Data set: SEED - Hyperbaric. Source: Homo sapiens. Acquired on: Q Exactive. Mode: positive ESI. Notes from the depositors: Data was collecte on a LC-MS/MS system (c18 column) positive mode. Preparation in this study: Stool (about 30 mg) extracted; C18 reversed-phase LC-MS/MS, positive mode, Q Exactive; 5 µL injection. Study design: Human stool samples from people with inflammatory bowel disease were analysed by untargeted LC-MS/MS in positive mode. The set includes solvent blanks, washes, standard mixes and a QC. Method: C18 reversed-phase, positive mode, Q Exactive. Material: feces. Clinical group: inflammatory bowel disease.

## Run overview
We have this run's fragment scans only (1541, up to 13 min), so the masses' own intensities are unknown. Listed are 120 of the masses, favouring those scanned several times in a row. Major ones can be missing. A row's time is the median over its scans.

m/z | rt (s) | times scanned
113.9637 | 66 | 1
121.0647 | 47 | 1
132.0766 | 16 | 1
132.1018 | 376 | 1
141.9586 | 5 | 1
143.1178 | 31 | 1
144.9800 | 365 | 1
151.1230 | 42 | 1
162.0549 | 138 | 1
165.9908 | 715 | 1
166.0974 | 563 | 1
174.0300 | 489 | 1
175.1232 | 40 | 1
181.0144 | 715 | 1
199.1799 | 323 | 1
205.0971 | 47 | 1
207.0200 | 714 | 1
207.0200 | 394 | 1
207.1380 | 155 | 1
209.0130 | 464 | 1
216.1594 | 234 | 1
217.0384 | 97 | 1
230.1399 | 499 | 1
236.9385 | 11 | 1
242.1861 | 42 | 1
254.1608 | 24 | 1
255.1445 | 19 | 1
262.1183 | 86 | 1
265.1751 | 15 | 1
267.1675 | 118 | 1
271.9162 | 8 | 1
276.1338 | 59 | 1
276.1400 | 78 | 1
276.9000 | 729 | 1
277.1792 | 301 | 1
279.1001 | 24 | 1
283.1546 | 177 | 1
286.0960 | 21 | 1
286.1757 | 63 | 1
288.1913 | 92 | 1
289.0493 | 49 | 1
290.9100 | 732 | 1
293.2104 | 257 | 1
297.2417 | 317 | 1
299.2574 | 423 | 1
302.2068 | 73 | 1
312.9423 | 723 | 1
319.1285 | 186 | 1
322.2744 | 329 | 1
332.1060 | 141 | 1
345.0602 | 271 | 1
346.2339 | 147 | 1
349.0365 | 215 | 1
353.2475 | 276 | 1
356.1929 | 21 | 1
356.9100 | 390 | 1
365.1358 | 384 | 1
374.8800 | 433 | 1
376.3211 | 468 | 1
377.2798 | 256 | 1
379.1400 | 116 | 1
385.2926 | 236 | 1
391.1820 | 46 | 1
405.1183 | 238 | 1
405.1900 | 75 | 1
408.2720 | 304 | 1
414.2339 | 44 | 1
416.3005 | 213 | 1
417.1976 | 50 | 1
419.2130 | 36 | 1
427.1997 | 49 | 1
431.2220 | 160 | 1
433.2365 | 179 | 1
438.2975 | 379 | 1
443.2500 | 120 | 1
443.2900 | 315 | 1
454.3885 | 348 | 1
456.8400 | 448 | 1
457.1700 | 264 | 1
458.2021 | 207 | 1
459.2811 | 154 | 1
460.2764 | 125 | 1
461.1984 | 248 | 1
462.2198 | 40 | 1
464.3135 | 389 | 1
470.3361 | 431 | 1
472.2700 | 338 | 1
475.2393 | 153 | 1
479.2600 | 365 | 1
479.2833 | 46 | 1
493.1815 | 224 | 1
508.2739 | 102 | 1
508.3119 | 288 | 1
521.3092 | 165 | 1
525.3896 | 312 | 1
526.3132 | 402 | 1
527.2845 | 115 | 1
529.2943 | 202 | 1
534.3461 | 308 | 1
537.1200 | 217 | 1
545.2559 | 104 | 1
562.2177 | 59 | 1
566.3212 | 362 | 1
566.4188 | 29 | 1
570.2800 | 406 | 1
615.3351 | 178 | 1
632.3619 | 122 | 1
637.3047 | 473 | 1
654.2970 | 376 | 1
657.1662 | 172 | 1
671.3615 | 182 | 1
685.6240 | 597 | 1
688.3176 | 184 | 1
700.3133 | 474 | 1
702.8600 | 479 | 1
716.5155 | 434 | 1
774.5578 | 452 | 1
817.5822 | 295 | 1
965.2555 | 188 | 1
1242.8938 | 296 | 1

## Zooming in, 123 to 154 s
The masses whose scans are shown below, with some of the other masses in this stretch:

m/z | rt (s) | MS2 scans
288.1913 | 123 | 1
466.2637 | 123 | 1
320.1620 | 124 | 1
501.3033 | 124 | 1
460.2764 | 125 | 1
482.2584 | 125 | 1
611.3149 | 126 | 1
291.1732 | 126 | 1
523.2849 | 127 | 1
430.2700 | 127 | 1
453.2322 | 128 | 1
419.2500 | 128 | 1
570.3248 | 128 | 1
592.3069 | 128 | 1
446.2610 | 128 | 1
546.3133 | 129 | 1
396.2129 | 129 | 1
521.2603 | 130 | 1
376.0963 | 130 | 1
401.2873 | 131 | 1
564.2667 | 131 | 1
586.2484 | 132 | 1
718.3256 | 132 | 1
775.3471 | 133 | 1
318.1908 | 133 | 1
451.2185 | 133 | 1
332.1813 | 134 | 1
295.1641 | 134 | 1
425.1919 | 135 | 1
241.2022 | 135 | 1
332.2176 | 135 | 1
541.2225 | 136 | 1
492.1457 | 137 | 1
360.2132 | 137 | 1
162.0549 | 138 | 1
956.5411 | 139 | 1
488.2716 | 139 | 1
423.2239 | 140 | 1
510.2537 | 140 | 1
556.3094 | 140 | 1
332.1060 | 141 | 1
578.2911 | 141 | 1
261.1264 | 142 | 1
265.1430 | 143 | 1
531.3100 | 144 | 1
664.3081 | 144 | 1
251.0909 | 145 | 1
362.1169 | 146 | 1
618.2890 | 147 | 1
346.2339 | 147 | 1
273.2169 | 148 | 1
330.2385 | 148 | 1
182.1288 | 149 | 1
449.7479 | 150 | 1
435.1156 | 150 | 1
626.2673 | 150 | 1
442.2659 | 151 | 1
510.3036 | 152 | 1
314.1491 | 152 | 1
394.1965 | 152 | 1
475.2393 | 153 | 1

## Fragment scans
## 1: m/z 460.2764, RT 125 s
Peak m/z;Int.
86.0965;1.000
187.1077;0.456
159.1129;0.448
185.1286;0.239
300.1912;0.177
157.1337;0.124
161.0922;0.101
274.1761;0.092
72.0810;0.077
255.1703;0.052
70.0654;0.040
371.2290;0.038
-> Likely formula C20H37N5O7 ([M+H]+, ion C20H38N5O7+). Estimated probability 0.96. Likely class: Carboxylic acids and derivatives.
Peak assignments:
- 300.1912 C14H26N3O4+
- 274.1761 C12H24N3O4+
- 255.1703 C13H23N2O3+
- 187.1077 C8H15N2O3+
- 185.1286 C9H17N2O2+
- 161.0922 C6H13N2O3+
- 159.1129 C7H15N2O2+
- 157.1337 C8H17N2O+
- 86.0965 C5H12N+
- 72.0810 C4H10N+
- 70.0654 C4H8N+
Candidates for C20H37N5O7 [M+H]+, with the chance of each:
- CCC(C)C(NC(=O)C(NC(=O)C(N)CO)C(C)C)C(=O)NC(C)C(=O)NC(C)C(=O)O (in silico): 0.11
- something else: 0.89

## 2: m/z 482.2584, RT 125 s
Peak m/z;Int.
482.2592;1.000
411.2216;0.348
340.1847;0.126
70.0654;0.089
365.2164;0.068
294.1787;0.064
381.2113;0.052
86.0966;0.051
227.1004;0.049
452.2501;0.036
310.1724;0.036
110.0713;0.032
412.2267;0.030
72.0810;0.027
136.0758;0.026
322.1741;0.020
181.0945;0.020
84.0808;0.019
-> Appears at about the same time as scan 1, and the two masses fit one molecule, C20H37N5O7, as [M+H]+ there and [M+Na]+ here. The ion is then C20H37N5NaO7+.
Peak assignments:
- 482.2592 precursor
- 411.2216 C17H32N4NaO6+ loss of C3H5NO
- 381.2113 C16H30N4NaO5+
- 365.2164 C16H30N4NaO4+
- 340.1847 C14H27N3NaO5+
- 322.1741 C14H25N3NaO4+
- 310.1724 C10H24N5O6+
- 294.1787 C13H25N3NaO3+
- 227.1004 C8H16N2NaO4+
- 181.0945 C7H14N2NaO2+
- 136.0758 C8H10NO+
- 110.0713 C5H8N3+
- 86.0966 C5H12N+
- 84.0808 C5H10N+
- 72.0810 C4H10N+
- 70.0654 C4H8N+

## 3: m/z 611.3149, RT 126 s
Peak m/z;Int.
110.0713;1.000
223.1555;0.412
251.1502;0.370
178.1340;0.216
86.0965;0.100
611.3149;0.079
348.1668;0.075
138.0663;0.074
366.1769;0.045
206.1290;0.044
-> Likely formula C26H42N8O9 ([M+H]+, ion C26H43N8O9+). Estimated probability 1.00.
Peak assignments:
- 611.3149 precursor
- 251.1502 C12H19N4O2+
- 223.1555 C11H19N4O+
- 206.1290 C11H16N3O+
- 178.1340 C10H16N3+
- 138.0663 C6H8N3O+
- 110.0713 C5H8N3+
- 86.0965 C5H12N+

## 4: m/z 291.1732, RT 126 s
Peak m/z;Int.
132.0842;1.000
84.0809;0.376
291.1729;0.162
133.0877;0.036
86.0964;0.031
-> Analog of Met-Leu (CSCCC(N)C(=O)NC(CC(C)C)C(=O)O); mass difference +28.0313, +C2H4. Ion C13H27N2O3S+, neutral C13H26N2O3S.
Peak assignments:
- 291.1729 precursor
- 132.0842 C6H14NS+
- 86.0964 C5H12N+
- 84.0809 C5H10N+

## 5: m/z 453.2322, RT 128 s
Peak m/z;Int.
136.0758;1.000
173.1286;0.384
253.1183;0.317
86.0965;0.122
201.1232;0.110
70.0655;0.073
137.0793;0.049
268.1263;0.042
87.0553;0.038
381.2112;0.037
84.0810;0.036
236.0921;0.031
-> Likely formula C21H32N4O7 ([M+H]+, ion C21H33N4O7+). Estimated probability 0.99. Likely class: Polypeptides.
Peak assignments:
- 253.1183 C12H17N2O4+
- 201.1232 C9H17N2O3+
- 173.1286 C8H17N2O2+
- 136.0758 C8H10NO+
- 86.0965 C5H12N+
- 70.0655 C4H8N+
Candidates for C21H32N4O7 [M+H]+, with the chance of each:
- CC(C)CC(NC(=O)C(N)CO)C(=O)NC(Cc1ccc(O)cc1)C(=O)NC(C)C(=O)O: 0.10
- CCC(C)C(NC(=O)C(N)CO)C(=O)NC(Cc1ccc(O)cc1)C(=O)NC(C)C(=O)O (in silico): 0.03
- something else: 0.87

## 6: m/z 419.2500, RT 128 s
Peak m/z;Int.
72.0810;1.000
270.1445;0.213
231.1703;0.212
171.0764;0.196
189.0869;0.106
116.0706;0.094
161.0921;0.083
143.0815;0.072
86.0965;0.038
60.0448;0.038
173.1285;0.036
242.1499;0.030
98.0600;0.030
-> Likely formula C18H34N4O7 ([M+H]+, ion C18H35N4O7+). Estimated probability 0.98. Likely class: Carboxylic acids and derivatives.
Peak assignments:
- 270.1445 C12H20N3O4+
- 231.1703 C11H23N2O3+
- 189.0869 C7H13N2O4+
- 171.0764 C7H11N2O3+
- 161.0921 C6H13N2O3+
- 143.0815 C6H11N2O2+
- 116.0706 C5H10NO2+
- 72.0810 C4H10N+
Candidates for C18H34N4O7 [M+H]+, with the chance of each:
- CC(C)CC(NC(=O)C(NC(=O)C(NC(=O)C(N)CO)C(C)O)C(C)C)C(=O)O: 0.22
- CCC(C)C(NC(=O)C(NC(=O)C(NC(=O)C(N)CO)C(C)O)C(C)C)C(=O)O (in silico): 0.03
- something else: 0.75

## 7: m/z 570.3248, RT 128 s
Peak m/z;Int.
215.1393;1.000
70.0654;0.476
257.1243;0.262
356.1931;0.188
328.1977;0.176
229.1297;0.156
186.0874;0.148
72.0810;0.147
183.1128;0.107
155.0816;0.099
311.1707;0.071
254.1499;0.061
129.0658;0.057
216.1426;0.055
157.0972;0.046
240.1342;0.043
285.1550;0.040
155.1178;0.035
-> Likely formula C25H43N7O8 ([M+H]+, ion C25H44N7O8+). Estimated probability 0.94. Likely class: Polypeptides.
Peak assignments:
- 356.1931 C15H26N5O5+
- 254.1499 C12H20N3O3+
- 240.1342 C11H18N3O3+
- 229.1297 C9H17N4O3+
- 215.1393 C10H19N2O3+
- 186.0874 C7H12N3O3+
- 183.1128 C9H15N2O2+
- 157.0972 C7H13N2O2+
- 155.0816 C7H11N2O2+
- 129.0658 C5H9N2O2+
- 72.0810 C4H10N+
- 70.0654 C4H8N+
Candidates for C25H43N7O8 [M+H]+, with the chance of each:
- CC(N)C(=O)NCC(=O)NCC(=O)NC(C)C(=O)NC(C(=O)N1CCCC1C(=O)NC(C(=O)O)C(C)C)C(C)C (in silico): 0.07
- CC(NC(=O)CN)C(=O)NCC(=O)NC(C)C(=O)NC(C(=O)N1CCCC1C(=O)NC(C(=O)O)C(C)C)C(C)C (in silico): 0.03
- something else: 0.90

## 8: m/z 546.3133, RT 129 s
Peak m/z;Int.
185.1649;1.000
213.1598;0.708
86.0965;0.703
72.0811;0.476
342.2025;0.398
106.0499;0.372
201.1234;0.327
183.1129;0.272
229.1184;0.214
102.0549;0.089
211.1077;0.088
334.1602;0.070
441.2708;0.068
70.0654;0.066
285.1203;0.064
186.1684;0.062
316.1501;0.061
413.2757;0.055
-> Likely formula C24H43N5O9 ([M+H]+, ion C24H44N5O9+). Estimated probability 0.99.
Peak assignments:
- 441.2708 C21H37N4O6+
- 342.2025 C16H28N3O5+
- 334.1602 C13H24N3O7+
- 316.1501 C13H22N3O6+
- 285.1203 C11H17N4O5+
- 229.1184 C10H17N2O4+
- 213.1598 C11H21N2O2+
- 211.1077 C10H15N2O3+
- 201.1234 C9H17N2O3+
- 185.1649 C10H21N2O+
- 183.1129 C9H15N2O2+
- 106.0499 C3H8NO3+
- 102.0549 C4H8NO2+
- 86.0965 C5H12N+
- 72.0811 C4H10N+
- 70.0654 C4H8N+

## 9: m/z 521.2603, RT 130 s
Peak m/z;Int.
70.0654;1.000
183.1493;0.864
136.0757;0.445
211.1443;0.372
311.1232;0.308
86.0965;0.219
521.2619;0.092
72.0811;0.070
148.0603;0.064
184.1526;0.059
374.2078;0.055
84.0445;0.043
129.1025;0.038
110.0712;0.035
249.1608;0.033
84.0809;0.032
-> Likely formula C25H36N4O8 ([M+H]+, ion C25H37N4O8+). Estimated probability 0.97. Likely class: Polypeptides.
Peak assignments:
- 521.2619 precursor
- 374.2078 C20H28N3O4+
- 311.1232 C14H19N2O6+
- 211.1443 C11H19N2O2+
- 183.1493 C10H19N2O+
- 148.0603 C5H10NO4+
- 136.0757 C8H10NO+
- 86.0965 C5H12N+
- 84.0445 C4H6NO+
- 72.0811 C4H10N+
- 70.0654 C4H8N+
Candidates for C25H36N4O8 [M+H]+, with the chance of each:
- CCC(C)C(NC(=O)C1CCCN1)C(=O)NC(Cc1ccc(O)cc1)C(=O)NC(CCC(=O)O)C(=O)O (in silico): 0.15
- CC(C)CC(NC(=O)C1CCCN1)C(=O)NC(Cc1ccc(O)cc1)C(=O)NC(CCC(=O)O)C(=O)O (in silico): 0.09
- something else: 0.76

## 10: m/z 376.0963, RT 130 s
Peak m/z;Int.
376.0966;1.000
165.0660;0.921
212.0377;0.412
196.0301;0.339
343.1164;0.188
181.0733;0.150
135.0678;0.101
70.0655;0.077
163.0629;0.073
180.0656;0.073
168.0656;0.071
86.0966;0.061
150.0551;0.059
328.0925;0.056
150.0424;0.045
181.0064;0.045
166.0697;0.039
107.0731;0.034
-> Likely formula C17H17N3O5S ([M+H]+, ion C17H18N3O5S+). Estimated probability 0.94. Likely class: Benzimidazoles.
Peak assignments:
- 376.0966 precursor
- 343.1164 C17H17N3O5+•
- 328.0925 C16H14N3O5+ loss of CH4S
- 212.0377 C9H10NO3S+
- 181.0733 C9H11NO3+•
- 181.0064 C7H5N2O2S+
- 180.0656 C9H10NO3+
- 168.0656 C8H10NO3+
- 165.0660 C8H9N2O2+
- 150.0551 C8H8NO2+
- 135.0678 C8H9NO+•
- 86.0966 C5H12N+
- 70.0655 C4H8N+

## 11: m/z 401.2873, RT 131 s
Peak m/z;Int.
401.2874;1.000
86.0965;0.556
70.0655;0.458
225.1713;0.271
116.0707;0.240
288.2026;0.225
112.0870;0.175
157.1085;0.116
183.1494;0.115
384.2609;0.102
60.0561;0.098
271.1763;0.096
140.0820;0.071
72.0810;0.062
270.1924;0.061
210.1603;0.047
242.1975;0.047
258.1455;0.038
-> Likely formula C18H36N6O4 ([M+H]+, ion C18H37N6O4+). Estimated probability 0.97. Likely class: Polypeptides.
Peak assignments:
- 401.2874 precursor
- 384.2609 C18H34N5O4+ loss of NH3
- 288.2026 C12H26N5O3+
- 271.1763 C12H23N4O3+
- 270.1924 C12H24N5O2+
- 258.1455 C11H20N3O4+
- 242.1975 C11H24N5O+
- 225.1713 C11H21N4O+
- 210.1603 C11H20N3O+
- 183.1494 C10H19N2O+
- 157.1085 C6H13N4O+
- 140.0820 C6H10N3O+
- 116.0707 C5H10NO2+
- 112.0870 C5H10N3+
- 86.0965 C5H12N+
- 72.0810 C4H10N+
- 70.0655 C4H8N+
Candidates for C18H36N6O4 [M+H]+, with the chance of each:
- Arg-Ile-Ile, CCC(C)C(NC(=O)C(NC(=O)C(N)CCCN=C(N)N)C(C)CC)C(=O)O: 0.08
- Arg-Ile-Leu, CCC(C)C(NC(=O)C(N)CCCN=C(N)N)C(=O)NC(CC(C)C)C(=O)O: 0.04
- Arg-Leu-Ile, CCC(C)C(NC(=O)C(CC(C)C)NC(=O)C(N)CCCN=C(N)N)C(=O)O: 0.04
- something else: 0.84

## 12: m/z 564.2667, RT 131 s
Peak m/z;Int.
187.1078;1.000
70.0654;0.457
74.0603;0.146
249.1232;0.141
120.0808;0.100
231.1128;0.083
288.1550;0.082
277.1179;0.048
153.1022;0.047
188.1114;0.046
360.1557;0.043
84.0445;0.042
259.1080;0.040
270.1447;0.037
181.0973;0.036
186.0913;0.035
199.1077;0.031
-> Likely formula C26H37N5O9 ([M+H]+, ion C26H38N5O9+). Estimated probability 1.00. Likely class: Polypeptides.
Peak assignments:
- 360.1557 C18H22N3O5+
- 288.1550 C12H22N3O5+
- 277.1179 C14H17N2O4+
- 259.1080 C14H15N2O3+
- 249.1232 C13H17N2O3+
- 231.1128 C13H15N2O2+
- 187.1078 C8H15N2O3+
- 153.1022 C8H13N2O+
- 120.0808 C8H10N+
- 84.0445 C4H6NO+
- 74.0603 C3H8NO+
- 70.0654 C4H8N+
Candidates for C26H37N5O9 [M+H]+, with the chance of each:
- CC(NC(=O)C1CCCN1C(=O)C(NC(=O)C(Cc1ccccc1)NC(=O)C(N)CCC(=O)O)C(C)O)C(=O)O (in silico): 0.20
- something else: 0.80

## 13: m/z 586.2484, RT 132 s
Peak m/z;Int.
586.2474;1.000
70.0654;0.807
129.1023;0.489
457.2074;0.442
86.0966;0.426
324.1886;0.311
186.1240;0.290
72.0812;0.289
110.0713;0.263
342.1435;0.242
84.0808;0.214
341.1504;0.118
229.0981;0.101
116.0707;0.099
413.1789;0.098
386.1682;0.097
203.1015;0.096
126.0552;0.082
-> Elutes with scan 12, and the two masses fit one molecule, C26H37N5O9, as [M+H]+ there and [M+Na]+ here. So this ion is probably C26H37N5NaO9+.
Peak assignments:
- 586.2474 precursor
- 342.1435 C16H21N3NaO4+
- 186.1240 C8H16N3O2+
- 129.1023 C6H13N2O+
- 126.0552 C6H8NO2+
- 116.0707 C5H10NO2+
- 110.0713 C5H8N3+
- 86.0966 C5H12N+
- 84.0808 C5H10N+
- 72.0812 C4H10N+
- 70.0654 C4H8N+

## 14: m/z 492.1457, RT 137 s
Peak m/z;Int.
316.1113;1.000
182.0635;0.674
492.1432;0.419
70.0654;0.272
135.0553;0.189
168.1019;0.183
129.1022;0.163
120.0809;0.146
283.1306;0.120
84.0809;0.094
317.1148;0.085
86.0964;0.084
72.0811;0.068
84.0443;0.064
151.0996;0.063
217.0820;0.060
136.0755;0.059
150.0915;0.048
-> Best ion formula, uncertain: C22H26N3O8S+. Estimated probability 0.70.
Peak assignments:
- 492.1432 precursor
- 316.1113 C16H18N3O2S+
- 283.1306 C16H17N3O2+•
- 217.0820 C8H13N2O5+
- 182.0635 C9H12NOS+
- 168.1019 C9H14NO2+
- 150.0915 C9H12NO+
- 136.0755 C8H10NO+
- 135.0553 C7H7N2O+
- 129.1022 C6H13N2O+
- 120.0809 C8H10N+
- 86.0964 C5H12N+
- 84.0809 C5H10N+
- 84.0443 C4H6NO+
- 72.0811 C4H10N+
- 70.0654 C4H8N+
Candidates for C22H25N3O8S [M+H]+, with the chance of each:
- COc1c(C)cnc(CSc2nc3ccc(OC4OC(C(=O)O)C(O)C(O)C4O)cc3[nH]2)c1C (in silico): 0.17
- something else: 0.83

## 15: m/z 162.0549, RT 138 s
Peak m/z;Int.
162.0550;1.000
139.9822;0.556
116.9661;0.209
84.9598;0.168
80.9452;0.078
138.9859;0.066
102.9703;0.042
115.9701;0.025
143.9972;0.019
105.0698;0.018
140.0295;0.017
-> Probably not a sample metabolite as such: magnesium adduct ion, MgC3H12N3OS+. Estimated probability 0.56.

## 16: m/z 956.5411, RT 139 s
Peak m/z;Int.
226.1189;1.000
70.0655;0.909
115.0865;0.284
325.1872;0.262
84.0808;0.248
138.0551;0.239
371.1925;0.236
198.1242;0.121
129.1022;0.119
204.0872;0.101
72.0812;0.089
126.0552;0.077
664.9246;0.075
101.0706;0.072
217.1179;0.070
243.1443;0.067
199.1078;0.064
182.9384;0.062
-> Low-mass fragments fit 138.0551 C7H8NO2+, 129.1022 C6H13N2O+, 126.0552 C6H8NO2+, 115.0865 C5H11N2O+, 101.0706 C4H9N2O+, 84.0808 C5H10N+, 72.0812 C4H10N+, 70.0655 C4H8N+.

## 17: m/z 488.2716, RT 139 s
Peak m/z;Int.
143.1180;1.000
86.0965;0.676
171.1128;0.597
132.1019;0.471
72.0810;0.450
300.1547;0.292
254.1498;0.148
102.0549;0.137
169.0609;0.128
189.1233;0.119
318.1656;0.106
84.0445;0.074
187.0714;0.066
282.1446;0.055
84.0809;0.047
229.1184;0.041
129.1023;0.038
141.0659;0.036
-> Likely formula C21H37N5O8 ([M+H]+, ion C21H38N5O8+). Estimated probability 0.88.
Peak assignments:
- 318.1656 C13H24N3O6+
- 300.1547 C13H22N3O5+
- 282.1446 C13H20N3O4+
- 254.1498 C12H20N3O3+
- 229.1184 C10H17N2O4+
- 189.1233 C8H17N2O3+
- 187.0714 C7H11N2O4+
- 171.1128 C8H15N2O2+
- 169.0609 C7H9N2O3+
- 143.1180 C7H15N2O+
- 132.1019 C6H14NO2+
- 102.0549 C4H8NO2+
- 86.0965 C5H12N+
- 84.0809 C5H10N+
- 84.0445 C4H6NO+
- 72.0810 C4H10N+

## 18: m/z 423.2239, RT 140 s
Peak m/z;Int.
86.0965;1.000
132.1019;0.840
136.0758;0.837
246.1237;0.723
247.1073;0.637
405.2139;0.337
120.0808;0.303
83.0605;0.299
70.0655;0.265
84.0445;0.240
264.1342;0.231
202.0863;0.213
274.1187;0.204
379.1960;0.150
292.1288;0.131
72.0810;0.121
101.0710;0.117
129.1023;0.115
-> Likely formula C20H30N4O6 ([M+H]+, ion C20H31N4O6+). Estimated probability 0.99. Likely class: Polypeptides.
Peak assignments:
- 405.2139 C20H29N4O5+ loss of H2O
- 292.1288 C14H18N3O4+
- 274.1187 C14H16N3O3+
- 264.1342 C13H18N3O3+
- 247.1073 C13H15N2O3+
- 246.1237 C13H16N3O2+
- 202.0863 C12H12NO2+
- 136.0758 C8H10NO+
- 132.1019 C6H14NO2+
- 129.1023 C6H13N2O+
- 120.0808 C8H10N+
- 101.0710 C4H9N2O+
- 86.0965 C5H12N+
- 84.0445 C4H6NO+
- 83.0605 C4H7N2+
- 72.0810 C4H10N+
- 70.0655 C4H8N+
Candidates for C20H30N4O6 [M+H]+, with the chance of each:
- Gln-Tyr-Leu, CC(C)CC(NC(=O)C(Cc1ccc(O)cc1)NC(=O)C(N)CCC(N)=O)C(=O)O: 0.17
- Gln-Tyr-Ile, CCC(C)C(NC(=O)C(Cc1ccc(O)cc1)NC(=O)C(N)CCC(N)=O)C(=O)O: 0.14
- something else: 0.69

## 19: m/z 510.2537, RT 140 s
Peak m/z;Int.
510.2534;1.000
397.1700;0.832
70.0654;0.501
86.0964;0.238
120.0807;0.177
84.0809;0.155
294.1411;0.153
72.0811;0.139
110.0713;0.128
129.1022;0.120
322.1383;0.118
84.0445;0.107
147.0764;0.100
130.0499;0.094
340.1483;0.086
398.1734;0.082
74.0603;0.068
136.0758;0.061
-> Elutes with scan 17, and the two masses fit one molecule, C21H37N5O8, as [M+H]+ there and [M+Na]+ here. From this scan alone: Low-mass fragments fit 147.0764 C5H11N2O3+, 136.0758 C8H10NO+, 130.0499 C5H8NO3+, 129.1022 C6H13N2O+, 120.0807 C8H10N+, 110.0713 C5H8N3+, 86.0964 C5H12N+, 84.0809 C5H10N+, 84.0445 C4H6NO+, 74.0603 C3H8NO+, 72.0811 C4H10N+, 70.0654 C4H8N+.

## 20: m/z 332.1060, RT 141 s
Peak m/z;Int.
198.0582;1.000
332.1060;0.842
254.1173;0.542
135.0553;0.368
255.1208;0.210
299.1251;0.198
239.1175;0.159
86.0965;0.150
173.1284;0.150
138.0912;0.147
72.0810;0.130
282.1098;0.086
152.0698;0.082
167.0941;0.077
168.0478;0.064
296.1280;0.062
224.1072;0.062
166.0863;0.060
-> Likely formula C16H17N3O3S ([M+H]+, ion C16H18N3O3S+). Estimated probability 0.89. Likely class: Benzimidazoles.
Peak assignments:
- 332.1060 precursor
- 254.1173 C16H16NO2+ loss of H2N2OS
- 239.1175 C15H15N2O+ loss of CH3NO2S
- 224.1072 C15H14NO+
- 198.0582 C9H12NO2S+
- 168.0478 C8H10NOS+
- 166.0863 C9H12NO2+
- 152.0698 C8H10NO2+
- 138.0912 C8H12NO+
- 135.0553 C7H7N2O+
- 86.0965 C5H12N+
- 72.0810 C4H10N+
Candidates for C16H17N3O3S [M+H]+, with the chance of each:
- COc1c(CO)cnc(CSc2nc3ccc(O)cc3[nH]2)c1C (in silico): 0.15
- COc1c(C)cnc(CSc2nc3ccc(O)cc3[nH]2)c1OC: 0.08
- something else: 0.77

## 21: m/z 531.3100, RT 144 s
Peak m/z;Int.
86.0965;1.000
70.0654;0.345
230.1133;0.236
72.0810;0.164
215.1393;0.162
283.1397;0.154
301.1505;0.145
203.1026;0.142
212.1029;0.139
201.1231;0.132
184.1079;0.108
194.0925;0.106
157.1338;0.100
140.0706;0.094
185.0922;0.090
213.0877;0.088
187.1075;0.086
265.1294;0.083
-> Low-mass fragments fit 157.1338 C8H17N2O+, 140.0706 C7H10NO2+, 86.0965 C5H12N+, 72.0810 C4H10N+, 70.0654 C4H8N+.

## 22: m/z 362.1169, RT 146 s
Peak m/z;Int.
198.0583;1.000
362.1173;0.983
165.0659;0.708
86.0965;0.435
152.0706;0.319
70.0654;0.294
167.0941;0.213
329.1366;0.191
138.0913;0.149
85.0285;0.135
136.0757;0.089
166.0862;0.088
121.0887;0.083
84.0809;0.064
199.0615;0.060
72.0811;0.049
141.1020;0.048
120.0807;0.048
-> Likely formula C17H19N3O4S ([M+H]+, ion C17H20N3O4S+). Estimated probability 0.95.
Peak assignments:
- 362.1173 precursor
- 329.1366 C17H19N3O4+•
- 198.0583 C9H12NO2S+
- 167.0941 C9H13NO2+•
- 166.0862 C9H12NO2+
- 165.0659 C8H9N2O2+
- 152.0706 C8H10NO2+
- 141.1020 C7H13N2O+
- 138.0913 C8H12NO+
- 136.0757 C8H10NO+
- 120.0807 C8H10N+
- 86.0965 C5H12N+
- 85.0285 C4H5O2+
- 84.0809 C5H10N+
- 72.0811 C4H10N+
- 70.0654 C4H8N+

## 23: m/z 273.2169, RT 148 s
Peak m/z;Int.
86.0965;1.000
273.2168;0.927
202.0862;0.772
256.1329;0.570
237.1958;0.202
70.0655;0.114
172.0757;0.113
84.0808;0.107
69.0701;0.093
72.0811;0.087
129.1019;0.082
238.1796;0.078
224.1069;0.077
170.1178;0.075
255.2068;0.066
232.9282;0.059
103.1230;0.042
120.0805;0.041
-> Likely formula C14H28N2O3 ([M+H]+, ion C14H29N2O3+).

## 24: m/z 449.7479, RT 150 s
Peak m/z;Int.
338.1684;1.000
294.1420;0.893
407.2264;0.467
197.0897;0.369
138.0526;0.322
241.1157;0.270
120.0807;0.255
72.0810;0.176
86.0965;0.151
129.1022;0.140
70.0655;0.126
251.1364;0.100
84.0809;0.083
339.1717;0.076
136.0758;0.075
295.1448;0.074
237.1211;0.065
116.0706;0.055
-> Low-mass fragments fit 136.0758 C8H10NO+, 129.1022 C6H13N2O+, 120.0807 C8H10N+, 116.0706 C5H10NO2+, 86.0965 C5H12N+, 84.0809 C5H10N+, 72.0810 C4H10N+, 70.0655 C4H8N+.

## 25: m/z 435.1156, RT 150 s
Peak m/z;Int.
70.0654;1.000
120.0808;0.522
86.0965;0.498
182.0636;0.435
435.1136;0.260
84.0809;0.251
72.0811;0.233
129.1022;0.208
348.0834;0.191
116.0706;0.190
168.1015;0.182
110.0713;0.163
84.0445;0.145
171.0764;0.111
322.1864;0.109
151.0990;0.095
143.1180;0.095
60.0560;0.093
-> Low-mass fragments fit 171.0764 C7H11N2O3+, 143.1180 C7H15N2O+, 129.1022 C6H13N2O+, 120.0808 C8H10N+, 116.0706 C5H10NO2+, 110.0713 C5H8N3+, 86.0965 C5H12N+, 84.0809 C5H10N+, 84.0445 C4H6NO+, 72.0811 C4H10N+, 70.0654 C4H8N+. Candidate ion formulas, none certain: C19H23N4O4S2+ 0.32.

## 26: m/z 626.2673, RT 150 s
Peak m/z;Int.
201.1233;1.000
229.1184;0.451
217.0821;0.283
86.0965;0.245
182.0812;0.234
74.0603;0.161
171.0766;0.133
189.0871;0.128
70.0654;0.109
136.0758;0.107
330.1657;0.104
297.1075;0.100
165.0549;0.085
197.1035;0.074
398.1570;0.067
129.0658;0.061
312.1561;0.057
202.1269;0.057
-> Tentatively CC(C)CC(NC(=O)C(N)CC(=O)O)C(=O)NC(C(=O)NC(CC(=O)O)C(=O)NC(Cc1ccc(O)cc1)C(=O)O)C(C)O or a related isomer (C27H39N5O12, [M+H]+). Estimated probability 0.51. Likely class: Polypeptides.
Peak assignments:
- 398.1570 C17H24N3O8+
- 330.1657 C14H24N3O6+
- 312.1561 C14H22N3O5+
- 297.1075 C13H17N2O6+
- 229.1184 C10H17N2O4+
- 217.0821 C8H13N2O5+
- 201.1233 C9H17N2O3+
- 197.1035 C8H13N4O2+
- 189.0871 C7H13N2O4+
- 182.0812 C9H12NO3+
- 171.0766 C7H11N2O3+
- 165.0549 C9H9O3+
- 136.0758 C8H10NO+
- 129.0658 C5H9N2O2+
- 86.0965 C5H12N+
- 74.0603 C3H8NO+
- 70.0654 C4H8N+

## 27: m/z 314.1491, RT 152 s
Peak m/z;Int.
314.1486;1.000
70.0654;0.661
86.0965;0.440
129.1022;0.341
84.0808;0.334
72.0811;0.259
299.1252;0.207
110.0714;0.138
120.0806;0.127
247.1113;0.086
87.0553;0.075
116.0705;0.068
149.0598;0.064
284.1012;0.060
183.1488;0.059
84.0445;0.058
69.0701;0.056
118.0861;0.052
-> Low-mass fragments fit 129.1022 C6H13N2O+, 120.0806 C8H10N+, 118.0861 C5H12NO2+, 116.0705 C5H10NO2+, 110.0714 C5H8N3+, 87.0553 C3H7N2O+, 86.0965 C5H12N+, 84.0808 C5H10N+, 84.0445 C4H6NO+, 72.0811 C4H10N+, 70.0654 C4H8N+, 69.0701 C5H9+. Candidate ion formulas, none certain: C17H20N3O3+ 0.44.

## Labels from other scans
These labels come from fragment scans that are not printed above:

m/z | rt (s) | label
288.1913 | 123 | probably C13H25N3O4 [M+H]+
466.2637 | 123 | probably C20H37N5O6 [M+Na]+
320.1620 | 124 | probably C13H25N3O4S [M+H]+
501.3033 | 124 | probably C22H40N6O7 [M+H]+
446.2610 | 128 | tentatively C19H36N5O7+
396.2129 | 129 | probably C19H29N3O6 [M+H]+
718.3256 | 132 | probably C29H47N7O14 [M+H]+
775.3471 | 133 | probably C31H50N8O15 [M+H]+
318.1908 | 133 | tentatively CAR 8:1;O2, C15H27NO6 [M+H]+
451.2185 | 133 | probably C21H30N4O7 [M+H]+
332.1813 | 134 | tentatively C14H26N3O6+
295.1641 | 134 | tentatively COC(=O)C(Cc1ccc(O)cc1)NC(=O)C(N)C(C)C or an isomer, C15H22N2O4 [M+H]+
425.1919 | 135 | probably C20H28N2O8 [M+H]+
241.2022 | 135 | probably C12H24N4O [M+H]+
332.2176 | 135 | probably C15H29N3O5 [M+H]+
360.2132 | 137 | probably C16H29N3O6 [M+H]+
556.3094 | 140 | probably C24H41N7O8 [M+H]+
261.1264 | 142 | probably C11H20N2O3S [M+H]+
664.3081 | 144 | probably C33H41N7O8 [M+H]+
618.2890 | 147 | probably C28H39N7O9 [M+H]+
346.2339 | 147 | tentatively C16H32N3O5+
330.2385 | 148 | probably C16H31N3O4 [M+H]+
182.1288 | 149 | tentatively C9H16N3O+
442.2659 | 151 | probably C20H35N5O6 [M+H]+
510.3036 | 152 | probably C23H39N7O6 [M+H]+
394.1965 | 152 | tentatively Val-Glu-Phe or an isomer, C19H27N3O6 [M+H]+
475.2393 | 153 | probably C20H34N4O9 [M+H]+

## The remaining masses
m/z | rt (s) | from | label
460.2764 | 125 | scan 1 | probably C20H37N5O7 [M+H]+
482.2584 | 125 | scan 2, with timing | probably [M+Na]+ of the molecule that gives 460.2764 (C20H37N5O7)
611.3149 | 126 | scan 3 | probably C26H42N8O9 [M+H]+
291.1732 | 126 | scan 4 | C13H27N2O3S+
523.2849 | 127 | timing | probably [M+Na]+ of the molecule that gives 501.3033 (C22H40N6O7)
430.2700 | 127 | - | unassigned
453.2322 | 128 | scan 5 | probably C21H32N4O7 [M+H]+
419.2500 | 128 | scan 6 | probably C18H34N4O7 [M+H]+
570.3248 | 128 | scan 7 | probably C25H43N7O8 [M+H]+
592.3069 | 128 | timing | probably [M+Na]+ of the molecule that gives 570.3248 (C25H43N7O8)
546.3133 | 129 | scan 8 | probably C24H43N5O9 [M+H]+
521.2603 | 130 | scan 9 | probably C25H36N4O8 [M+H]+
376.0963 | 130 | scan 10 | probably C17H17N3O5S [M+H]+
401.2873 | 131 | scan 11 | probably C18H36N6O4 [M+H]+
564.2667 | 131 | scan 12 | probably C26H37N5O9 [M+H]+
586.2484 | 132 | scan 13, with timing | probably [M+Na]+ of the molecule that gives 564.2667 (C26H37N5O9)
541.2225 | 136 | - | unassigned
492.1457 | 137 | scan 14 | tentatively C22H26N3O8S+
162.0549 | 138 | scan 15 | probably a magnesium adduct ion
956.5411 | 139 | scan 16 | unassigned
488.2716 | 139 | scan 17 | probably C21H37N5O8 [M+H]+
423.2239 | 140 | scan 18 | probably C20H30N4O6 [M+H]+
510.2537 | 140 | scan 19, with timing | probably [M+Na]+ of the molecule that gives 488.2716 (C21H37N5O8)
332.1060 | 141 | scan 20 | probably C16H17N3O3S [M+H]+
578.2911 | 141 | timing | probably [M+Na]+ of the molecule that gives 556.3094 (C24H41N7O8)
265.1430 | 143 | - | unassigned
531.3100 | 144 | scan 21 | unassigned
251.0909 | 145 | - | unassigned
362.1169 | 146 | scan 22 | probably C17H19N3O4S [M+H]+
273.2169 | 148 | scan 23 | probably C14H28N2O3 [M+H]+
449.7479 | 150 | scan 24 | unassigned
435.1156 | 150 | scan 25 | unassigned
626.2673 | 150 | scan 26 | tentatively CC(C)CC(NC(=O)C(N)CC(=O)O)C(=O)NC(C(=O)NC(CC(=O)O)C(=O)NC(Cc1ccc(O)cc1)C(=O)O)C(C)O or an isomer, C27H39N5O12 [M+H]+
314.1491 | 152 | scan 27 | unassigned

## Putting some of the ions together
- At 124 s, 2 masses probably come from one molecule, C22H40N6O7: 501.3033 [M+H]+ and 523.2849 [M+Na]+.
- At 125 s, 2 masses probably come from one molecule, C20H37N5O7: 460.2764 [M+H]+ and 482.2584 [M+Na]+.
- At 128 s, 2 masses probably come from one molecule, C25H43N7O8: 570.3248 [M+H]+ and 592.3069 [M+Na]+.
- At 131 s, 2 masses probably come from one molecule, C26H37N5O9: 564.2667 [M+H]+ and 586.2484 [M+Na]+.
- At 139 s, 2 masses probably come from one molecule, C21H37N5O8: 488.2716 [M+H]+ and 510.2537 [M+Na]+.
- At 140 s, 2 masses probably come from one molecule, C24H41N7O8: 556.3094 [M+H]+ and 578.2911 [M+Na]+.